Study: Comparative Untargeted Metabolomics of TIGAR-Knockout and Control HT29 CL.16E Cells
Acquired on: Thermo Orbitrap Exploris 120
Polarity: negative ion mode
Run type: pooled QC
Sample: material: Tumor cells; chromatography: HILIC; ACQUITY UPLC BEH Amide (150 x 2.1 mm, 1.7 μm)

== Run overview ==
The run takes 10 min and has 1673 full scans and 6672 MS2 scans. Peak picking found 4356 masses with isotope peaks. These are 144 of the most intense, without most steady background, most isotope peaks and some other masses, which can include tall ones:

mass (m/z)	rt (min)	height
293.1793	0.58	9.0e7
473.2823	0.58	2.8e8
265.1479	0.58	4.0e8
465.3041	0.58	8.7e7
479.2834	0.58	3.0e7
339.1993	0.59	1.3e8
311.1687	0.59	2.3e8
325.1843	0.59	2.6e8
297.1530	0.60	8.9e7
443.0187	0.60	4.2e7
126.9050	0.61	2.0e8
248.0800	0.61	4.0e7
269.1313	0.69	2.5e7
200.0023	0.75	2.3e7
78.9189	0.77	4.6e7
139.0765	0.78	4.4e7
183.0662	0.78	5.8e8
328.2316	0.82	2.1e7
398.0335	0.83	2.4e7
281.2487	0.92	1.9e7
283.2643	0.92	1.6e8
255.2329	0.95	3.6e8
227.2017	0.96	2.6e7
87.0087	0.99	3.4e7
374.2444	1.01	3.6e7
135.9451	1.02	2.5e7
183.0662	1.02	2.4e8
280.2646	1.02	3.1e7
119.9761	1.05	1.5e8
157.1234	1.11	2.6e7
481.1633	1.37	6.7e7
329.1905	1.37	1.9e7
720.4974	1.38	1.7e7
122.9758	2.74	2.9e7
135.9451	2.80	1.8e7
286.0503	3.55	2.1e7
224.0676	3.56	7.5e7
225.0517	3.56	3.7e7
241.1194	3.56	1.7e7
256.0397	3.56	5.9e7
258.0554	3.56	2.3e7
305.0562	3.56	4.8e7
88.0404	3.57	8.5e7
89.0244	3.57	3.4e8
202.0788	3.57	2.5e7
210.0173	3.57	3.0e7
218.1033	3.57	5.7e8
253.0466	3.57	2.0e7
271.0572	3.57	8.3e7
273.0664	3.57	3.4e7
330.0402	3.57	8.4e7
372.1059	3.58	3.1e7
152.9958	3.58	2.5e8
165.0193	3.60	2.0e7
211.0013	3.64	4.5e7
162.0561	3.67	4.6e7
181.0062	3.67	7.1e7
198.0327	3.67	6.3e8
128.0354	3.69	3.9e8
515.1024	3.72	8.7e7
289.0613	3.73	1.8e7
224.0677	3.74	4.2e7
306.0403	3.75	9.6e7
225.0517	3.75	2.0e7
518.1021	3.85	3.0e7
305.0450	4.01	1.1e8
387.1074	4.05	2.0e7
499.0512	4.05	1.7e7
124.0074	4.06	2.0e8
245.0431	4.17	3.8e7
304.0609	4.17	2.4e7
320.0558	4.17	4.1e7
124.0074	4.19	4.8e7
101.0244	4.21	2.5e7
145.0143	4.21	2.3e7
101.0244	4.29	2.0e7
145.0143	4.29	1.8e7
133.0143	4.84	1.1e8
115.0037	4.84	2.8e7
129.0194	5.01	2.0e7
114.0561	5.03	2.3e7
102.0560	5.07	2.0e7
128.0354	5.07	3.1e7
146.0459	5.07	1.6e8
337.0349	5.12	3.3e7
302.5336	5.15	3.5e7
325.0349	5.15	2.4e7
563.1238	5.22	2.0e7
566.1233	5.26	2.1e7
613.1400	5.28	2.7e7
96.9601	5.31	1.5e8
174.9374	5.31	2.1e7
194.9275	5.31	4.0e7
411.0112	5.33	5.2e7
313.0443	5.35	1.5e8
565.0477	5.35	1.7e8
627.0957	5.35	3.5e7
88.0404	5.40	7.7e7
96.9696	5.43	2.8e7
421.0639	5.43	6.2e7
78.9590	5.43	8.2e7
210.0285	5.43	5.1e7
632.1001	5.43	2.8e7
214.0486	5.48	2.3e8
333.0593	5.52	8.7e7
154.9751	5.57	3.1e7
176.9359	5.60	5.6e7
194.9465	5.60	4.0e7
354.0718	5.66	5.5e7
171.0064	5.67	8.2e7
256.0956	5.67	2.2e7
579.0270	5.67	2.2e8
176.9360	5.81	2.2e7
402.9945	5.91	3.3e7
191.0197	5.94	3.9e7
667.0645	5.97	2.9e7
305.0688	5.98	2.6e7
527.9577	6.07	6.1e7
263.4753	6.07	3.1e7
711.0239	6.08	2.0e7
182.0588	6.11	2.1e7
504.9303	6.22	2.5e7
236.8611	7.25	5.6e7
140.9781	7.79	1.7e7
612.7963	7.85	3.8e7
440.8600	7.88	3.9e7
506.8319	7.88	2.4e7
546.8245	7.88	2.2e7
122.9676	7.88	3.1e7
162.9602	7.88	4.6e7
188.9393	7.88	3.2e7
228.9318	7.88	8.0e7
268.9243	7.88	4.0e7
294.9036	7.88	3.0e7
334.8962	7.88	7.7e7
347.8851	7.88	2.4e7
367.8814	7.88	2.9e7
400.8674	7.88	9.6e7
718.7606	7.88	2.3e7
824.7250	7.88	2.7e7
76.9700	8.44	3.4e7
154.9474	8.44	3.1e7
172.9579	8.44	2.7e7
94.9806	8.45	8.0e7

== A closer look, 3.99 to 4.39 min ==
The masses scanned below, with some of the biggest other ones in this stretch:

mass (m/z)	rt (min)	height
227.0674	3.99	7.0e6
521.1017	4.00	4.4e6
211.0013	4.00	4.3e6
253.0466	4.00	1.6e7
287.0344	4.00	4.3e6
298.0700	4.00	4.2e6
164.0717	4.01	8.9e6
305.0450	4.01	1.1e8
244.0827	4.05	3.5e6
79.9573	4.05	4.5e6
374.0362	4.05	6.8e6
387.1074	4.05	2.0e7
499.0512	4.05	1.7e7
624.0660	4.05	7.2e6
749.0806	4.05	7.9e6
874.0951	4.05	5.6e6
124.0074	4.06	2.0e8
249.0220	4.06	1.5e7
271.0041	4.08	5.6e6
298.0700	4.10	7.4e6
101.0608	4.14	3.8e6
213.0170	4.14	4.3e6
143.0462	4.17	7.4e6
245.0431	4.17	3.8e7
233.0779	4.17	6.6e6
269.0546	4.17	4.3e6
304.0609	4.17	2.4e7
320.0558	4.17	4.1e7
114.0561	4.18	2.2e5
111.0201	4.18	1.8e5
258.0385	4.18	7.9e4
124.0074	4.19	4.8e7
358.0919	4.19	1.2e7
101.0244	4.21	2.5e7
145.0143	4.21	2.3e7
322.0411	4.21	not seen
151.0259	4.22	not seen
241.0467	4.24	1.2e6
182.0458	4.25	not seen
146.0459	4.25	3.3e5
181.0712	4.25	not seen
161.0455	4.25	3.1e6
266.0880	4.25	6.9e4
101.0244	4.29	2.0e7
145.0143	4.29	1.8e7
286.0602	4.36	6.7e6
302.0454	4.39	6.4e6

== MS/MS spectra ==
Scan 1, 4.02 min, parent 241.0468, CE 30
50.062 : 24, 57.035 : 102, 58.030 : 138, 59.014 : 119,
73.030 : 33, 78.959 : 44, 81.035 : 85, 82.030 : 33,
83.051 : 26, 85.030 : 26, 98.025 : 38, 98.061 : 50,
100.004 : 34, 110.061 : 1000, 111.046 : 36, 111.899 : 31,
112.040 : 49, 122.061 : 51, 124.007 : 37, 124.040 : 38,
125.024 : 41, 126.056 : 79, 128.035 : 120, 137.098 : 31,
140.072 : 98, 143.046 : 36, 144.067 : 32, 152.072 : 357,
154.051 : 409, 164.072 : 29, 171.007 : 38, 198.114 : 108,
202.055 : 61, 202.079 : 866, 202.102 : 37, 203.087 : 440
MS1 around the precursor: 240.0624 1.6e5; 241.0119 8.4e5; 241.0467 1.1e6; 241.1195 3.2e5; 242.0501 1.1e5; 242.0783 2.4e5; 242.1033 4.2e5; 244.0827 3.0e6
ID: Fragments with one fitting formula: 154.051 C7H8NO3-, 128.035 C5H6NO3-, 110.061 C6H8NO-, 59.014 C2H3O2-, 58.030 C2H4NO-. The spectrum may be mixed.

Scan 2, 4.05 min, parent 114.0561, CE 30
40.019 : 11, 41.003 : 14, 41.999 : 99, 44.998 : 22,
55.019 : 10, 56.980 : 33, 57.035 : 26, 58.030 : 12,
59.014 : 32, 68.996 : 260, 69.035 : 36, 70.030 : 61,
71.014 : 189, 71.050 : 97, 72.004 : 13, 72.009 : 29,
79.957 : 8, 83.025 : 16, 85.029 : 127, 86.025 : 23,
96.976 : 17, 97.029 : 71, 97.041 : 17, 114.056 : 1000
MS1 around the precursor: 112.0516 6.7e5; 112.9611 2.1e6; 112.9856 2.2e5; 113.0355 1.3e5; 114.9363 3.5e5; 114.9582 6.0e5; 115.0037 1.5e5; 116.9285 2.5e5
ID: Ion formula C5H8NO2-; adduct and structure open.

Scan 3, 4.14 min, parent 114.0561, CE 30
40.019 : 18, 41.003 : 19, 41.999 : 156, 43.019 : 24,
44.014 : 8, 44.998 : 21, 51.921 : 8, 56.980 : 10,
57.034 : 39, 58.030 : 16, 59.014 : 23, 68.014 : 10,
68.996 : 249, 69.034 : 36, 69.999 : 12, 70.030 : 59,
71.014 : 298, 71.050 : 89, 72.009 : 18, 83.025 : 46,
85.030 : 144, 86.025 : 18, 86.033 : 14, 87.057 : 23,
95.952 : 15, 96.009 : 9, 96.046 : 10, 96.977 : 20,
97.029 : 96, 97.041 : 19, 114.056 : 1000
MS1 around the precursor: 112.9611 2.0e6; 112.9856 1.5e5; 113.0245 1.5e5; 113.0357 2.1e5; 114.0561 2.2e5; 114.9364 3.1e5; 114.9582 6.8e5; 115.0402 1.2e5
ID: Ion formula C5H8NO2-; adduct and structure open.

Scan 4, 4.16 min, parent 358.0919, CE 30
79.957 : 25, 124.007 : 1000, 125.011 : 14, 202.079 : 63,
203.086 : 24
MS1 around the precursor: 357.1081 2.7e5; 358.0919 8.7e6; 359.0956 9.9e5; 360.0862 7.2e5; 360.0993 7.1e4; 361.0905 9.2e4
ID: Ranked ion formulas (unconfirmed): C19H17FNO3S-, score 0.28.

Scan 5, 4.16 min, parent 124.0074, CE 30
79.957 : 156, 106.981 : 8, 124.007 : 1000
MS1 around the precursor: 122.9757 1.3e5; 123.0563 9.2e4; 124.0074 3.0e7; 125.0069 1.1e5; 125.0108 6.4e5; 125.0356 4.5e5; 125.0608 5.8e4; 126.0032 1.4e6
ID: C2H7NO3S, seen as [M-H]-; assigned to Taurine, NCCS(=O)(=O)O. Class: Organic sulfonic acids and derivatives.
Candidates for C2H7NO3S [M-H]-, with the chance of each: Taurine, NCCS(=O)(=O)O: 0.97; something else: 0.03

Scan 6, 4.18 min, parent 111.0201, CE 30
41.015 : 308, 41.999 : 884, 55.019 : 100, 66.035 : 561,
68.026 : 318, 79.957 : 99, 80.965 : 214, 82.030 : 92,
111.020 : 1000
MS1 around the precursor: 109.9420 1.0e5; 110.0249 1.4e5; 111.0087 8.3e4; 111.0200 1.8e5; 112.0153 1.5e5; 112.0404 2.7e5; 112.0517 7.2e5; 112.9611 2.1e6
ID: Ion formula C4H3N2O2-; adduct and structure open. This ion alone may not settle the call.

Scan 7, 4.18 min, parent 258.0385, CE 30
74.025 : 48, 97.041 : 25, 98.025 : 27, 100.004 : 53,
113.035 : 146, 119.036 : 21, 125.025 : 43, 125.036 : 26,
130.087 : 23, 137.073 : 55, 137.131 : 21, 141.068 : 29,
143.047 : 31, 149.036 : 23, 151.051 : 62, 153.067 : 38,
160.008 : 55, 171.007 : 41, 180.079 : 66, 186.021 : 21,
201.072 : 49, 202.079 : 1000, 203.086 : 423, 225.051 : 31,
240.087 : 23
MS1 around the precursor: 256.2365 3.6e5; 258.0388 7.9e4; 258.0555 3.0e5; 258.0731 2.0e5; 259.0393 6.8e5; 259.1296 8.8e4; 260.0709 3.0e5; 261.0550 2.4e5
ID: Fragments with one fitting formula: 113.035 C4H5N2O2-, 100.004 C3H2NO3-. The spectrum may be mixed.

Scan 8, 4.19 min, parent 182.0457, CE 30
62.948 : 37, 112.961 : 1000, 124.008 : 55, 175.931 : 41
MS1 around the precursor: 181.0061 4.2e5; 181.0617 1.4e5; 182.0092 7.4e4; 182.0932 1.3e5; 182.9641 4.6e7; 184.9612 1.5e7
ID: Tentative composition C8H8NO4-. This ion alone may not settle the call. Some main peaks are unassigned, so the spectrum may be mixed.

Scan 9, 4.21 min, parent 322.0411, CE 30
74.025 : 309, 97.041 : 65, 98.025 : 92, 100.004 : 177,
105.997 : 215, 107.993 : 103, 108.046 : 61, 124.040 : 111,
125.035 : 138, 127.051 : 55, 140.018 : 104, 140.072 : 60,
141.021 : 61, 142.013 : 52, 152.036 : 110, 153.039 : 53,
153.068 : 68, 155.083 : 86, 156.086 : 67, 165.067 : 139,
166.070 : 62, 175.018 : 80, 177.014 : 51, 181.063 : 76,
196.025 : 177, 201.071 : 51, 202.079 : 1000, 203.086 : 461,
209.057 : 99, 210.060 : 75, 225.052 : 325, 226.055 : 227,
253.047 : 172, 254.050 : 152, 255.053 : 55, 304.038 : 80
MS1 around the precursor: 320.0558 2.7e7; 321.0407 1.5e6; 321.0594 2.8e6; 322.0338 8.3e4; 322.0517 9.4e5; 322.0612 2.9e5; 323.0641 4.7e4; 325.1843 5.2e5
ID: Fragments with one fitting formula: 108.046 C6H6NO-, 100.004 C3H2NO3-, 98.025 C4H4NO2-, 97.041 C4H5N2O-, 74.025 C2H4NO2-.

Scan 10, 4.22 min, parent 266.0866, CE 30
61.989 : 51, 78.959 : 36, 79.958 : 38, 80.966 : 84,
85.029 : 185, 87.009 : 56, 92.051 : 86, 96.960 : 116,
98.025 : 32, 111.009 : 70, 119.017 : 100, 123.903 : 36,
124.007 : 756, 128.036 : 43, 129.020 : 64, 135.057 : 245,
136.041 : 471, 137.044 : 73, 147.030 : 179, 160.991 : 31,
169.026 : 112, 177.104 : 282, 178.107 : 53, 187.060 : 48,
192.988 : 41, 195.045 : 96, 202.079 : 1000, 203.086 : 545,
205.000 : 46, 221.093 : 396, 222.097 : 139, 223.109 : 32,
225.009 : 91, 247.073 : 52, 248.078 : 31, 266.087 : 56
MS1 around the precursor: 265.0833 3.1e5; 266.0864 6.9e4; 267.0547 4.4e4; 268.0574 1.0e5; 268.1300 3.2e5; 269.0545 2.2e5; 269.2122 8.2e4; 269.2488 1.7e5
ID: Tentative composition C12H13N2O5-. What was isolated is the M+1 isotope of that ion.

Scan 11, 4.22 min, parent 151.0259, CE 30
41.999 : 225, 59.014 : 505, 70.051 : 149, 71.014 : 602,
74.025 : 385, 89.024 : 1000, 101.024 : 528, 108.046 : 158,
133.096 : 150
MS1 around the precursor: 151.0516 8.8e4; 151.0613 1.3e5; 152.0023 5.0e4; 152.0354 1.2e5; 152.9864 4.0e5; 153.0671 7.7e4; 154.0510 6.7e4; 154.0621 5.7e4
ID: Fragments with one fitting formula: 101.024 C4H5O3-, 89.024 C3H5O3-, 74.025 C2H4NO2-, 71.014 C3H3O2-, 59.014 C2H3O2-.

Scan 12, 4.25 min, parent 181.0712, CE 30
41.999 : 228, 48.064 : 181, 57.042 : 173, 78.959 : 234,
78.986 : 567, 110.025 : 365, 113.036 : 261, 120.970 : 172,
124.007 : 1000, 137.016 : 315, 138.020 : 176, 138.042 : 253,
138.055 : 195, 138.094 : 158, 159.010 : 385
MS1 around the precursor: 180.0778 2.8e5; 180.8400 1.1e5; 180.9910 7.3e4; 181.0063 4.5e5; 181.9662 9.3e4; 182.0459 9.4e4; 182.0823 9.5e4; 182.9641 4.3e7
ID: Fragments with one fitting formula: 113.036 C4H5N2O2-, 110.025 C5H4NO2-.

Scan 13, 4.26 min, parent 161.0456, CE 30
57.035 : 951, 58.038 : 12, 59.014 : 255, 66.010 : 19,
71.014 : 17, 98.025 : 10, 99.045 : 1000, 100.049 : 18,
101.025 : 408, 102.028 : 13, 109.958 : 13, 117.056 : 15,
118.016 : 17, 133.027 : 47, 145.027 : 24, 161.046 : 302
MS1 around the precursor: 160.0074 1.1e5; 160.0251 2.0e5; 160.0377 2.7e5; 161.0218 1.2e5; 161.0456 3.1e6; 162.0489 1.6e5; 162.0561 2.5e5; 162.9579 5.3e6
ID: Neutral formula C6H10O5 ([M-H]-); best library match Meglutol, SMILES C(=O)(O)CC(C)(O)CC(=O)O. (Fatty Acyls)

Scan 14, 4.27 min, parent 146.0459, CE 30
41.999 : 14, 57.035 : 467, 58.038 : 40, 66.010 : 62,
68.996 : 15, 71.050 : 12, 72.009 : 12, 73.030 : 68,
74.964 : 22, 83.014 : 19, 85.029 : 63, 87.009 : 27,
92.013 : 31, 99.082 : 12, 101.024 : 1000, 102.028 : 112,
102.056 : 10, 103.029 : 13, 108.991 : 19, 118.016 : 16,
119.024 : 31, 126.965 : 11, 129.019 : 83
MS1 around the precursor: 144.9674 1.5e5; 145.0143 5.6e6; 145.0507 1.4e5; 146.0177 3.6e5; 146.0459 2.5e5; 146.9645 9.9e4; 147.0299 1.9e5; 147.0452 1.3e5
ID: Ion formula C5H8NO4-; adduct and structure open.

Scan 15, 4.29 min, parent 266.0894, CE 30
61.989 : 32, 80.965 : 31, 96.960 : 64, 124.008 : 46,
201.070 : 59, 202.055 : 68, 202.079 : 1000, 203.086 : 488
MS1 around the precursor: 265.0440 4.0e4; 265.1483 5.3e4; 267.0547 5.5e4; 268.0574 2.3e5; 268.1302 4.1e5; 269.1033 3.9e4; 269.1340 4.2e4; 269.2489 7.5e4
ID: Tentative composition C10H12N5O4-. Some main peaks are unassigned, so the spectrum may be mixed.

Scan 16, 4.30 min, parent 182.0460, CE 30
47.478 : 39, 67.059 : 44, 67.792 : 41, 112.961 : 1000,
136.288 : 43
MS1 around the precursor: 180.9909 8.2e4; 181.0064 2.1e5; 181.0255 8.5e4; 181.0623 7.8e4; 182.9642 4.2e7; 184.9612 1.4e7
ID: Tentative composition C8H8NO4-. This ion alone may not settle the call. Some main peaks are unassigned, so the spectrum may be mixed.

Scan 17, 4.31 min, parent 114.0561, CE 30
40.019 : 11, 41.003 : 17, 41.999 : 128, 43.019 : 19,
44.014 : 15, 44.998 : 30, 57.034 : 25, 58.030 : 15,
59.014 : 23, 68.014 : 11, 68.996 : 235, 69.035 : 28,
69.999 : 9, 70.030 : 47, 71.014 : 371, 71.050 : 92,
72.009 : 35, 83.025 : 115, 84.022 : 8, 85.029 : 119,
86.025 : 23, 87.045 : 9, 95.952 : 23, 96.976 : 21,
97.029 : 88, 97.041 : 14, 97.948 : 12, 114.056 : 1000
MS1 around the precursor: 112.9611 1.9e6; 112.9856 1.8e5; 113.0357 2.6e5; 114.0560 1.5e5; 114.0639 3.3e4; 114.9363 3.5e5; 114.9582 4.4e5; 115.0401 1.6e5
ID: Ion formula C5H8NO2-; adduct and structure open.

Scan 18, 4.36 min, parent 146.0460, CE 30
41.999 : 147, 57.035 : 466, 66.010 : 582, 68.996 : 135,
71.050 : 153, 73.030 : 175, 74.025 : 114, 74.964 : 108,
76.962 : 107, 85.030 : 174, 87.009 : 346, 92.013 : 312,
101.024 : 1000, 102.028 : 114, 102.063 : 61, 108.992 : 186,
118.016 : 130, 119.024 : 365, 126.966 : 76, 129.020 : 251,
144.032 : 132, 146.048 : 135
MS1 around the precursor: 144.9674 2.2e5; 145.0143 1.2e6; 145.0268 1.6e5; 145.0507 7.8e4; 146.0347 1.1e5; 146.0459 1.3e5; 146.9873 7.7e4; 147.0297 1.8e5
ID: Fragments: 129.020 C5H5O4-, 101.024 C4H5O3-, 87.009 C3H3O3-, 85.030 C4H5O2-, 73.030 C3H5O2-, 57.035 C3H5O-. Ion formula C5H8NO4-; adduct and structure open.

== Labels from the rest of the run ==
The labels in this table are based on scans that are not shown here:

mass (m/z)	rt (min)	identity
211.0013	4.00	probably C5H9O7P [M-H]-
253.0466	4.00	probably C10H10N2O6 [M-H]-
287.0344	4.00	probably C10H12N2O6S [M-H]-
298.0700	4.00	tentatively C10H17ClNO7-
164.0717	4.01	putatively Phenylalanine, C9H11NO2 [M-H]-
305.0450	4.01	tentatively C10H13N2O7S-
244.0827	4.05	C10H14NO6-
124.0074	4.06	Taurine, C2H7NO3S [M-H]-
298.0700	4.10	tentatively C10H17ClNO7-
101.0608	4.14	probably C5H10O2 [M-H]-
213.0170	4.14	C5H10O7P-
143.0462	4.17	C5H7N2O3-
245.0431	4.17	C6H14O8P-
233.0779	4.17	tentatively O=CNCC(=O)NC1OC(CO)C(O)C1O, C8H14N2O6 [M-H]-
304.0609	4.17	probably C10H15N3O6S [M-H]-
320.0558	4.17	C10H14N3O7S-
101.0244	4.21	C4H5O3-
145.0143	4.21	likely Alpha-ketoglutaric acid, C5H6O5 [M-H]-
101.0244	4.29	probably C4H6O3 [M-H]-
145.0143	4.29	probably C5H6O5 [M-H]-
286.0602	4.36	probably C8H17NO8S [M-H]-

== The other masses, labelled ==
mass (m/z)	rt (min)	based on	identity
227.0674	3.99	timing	probably [M+NO3]- of the molecule that gives 164.0717 (putatively Phenylalanine)
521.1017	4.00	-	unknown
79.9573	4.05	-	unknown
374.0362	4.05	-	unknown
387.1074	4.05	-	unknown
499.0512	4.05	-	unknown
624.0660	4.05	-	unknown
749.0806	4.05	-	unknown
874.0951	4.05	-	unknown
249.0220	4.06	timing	probably [2M-H]- of the molecule that gives 124.0074 (Taurine)
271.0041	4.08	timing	probably [2M+Na-2H]- of the molecule that gives 124.0074 (Taurine)
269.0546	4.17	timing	probably [M+Cl]- of the molecule that gives 233.0779 (tentatively O=CNCC(=O)NC1OC(CO)C(O)C1O)
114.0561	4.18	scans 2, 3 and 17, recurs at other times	C5H8NO2- (perhaps background, or a peak's tail)
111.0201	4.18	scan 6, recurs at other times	probably C4H3N2O2- (perhaps background, or a peak's tail)
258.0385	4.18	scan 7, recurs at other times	unknown (perhaps background, or a peak's tail)
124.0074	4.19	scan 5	Taurine, C2H7NO3S [M-H]-
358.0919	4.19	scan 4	unknown
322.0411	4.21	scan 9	unknown
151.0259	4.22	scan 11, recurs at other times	unknown (perhaps background, or a peak's tail)
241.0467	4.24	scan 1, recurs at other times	unknown (perhaps background, or a peak's tail)
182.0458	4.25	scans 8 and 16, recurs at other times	tentatively C8H8NO4- (the spectrum may be mixed) (not in the survey scan, so doubtful) (perhaps background, or a peak's tail)
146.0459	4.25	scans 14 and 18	C5H8NO4-
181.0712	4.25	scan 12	unknown
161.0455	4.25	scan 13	putatively Meglutol, C6H10O5 [M-H]-
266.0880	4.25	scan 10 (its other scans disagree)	perhaps an isotope peak of C12H13N2O5-
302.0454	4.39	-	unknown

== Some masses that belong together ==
- At 4.01 min, 2 masses probably come from one molecule, putatively Phenylalanine (C9H11NO2): 164.0717 [M-H]- and 227.0674 [M+NO3]-.
- At 4.06 min, 3 masses probably come from one molecule, Taurine (C2H7NO3S): 124.0074 [M-H]-, 249.0220 [2M-H]- and 271.0041 [2M+Na-2H]-.
- At 4.17 min, 2 masses probably come from one molecule, tentatively O=CNCC(=O)NC1OC(CO)C(O)C1O (C8H14N2O6): 233.0779 [M-H]- and 269.0546 [M+Cl]-.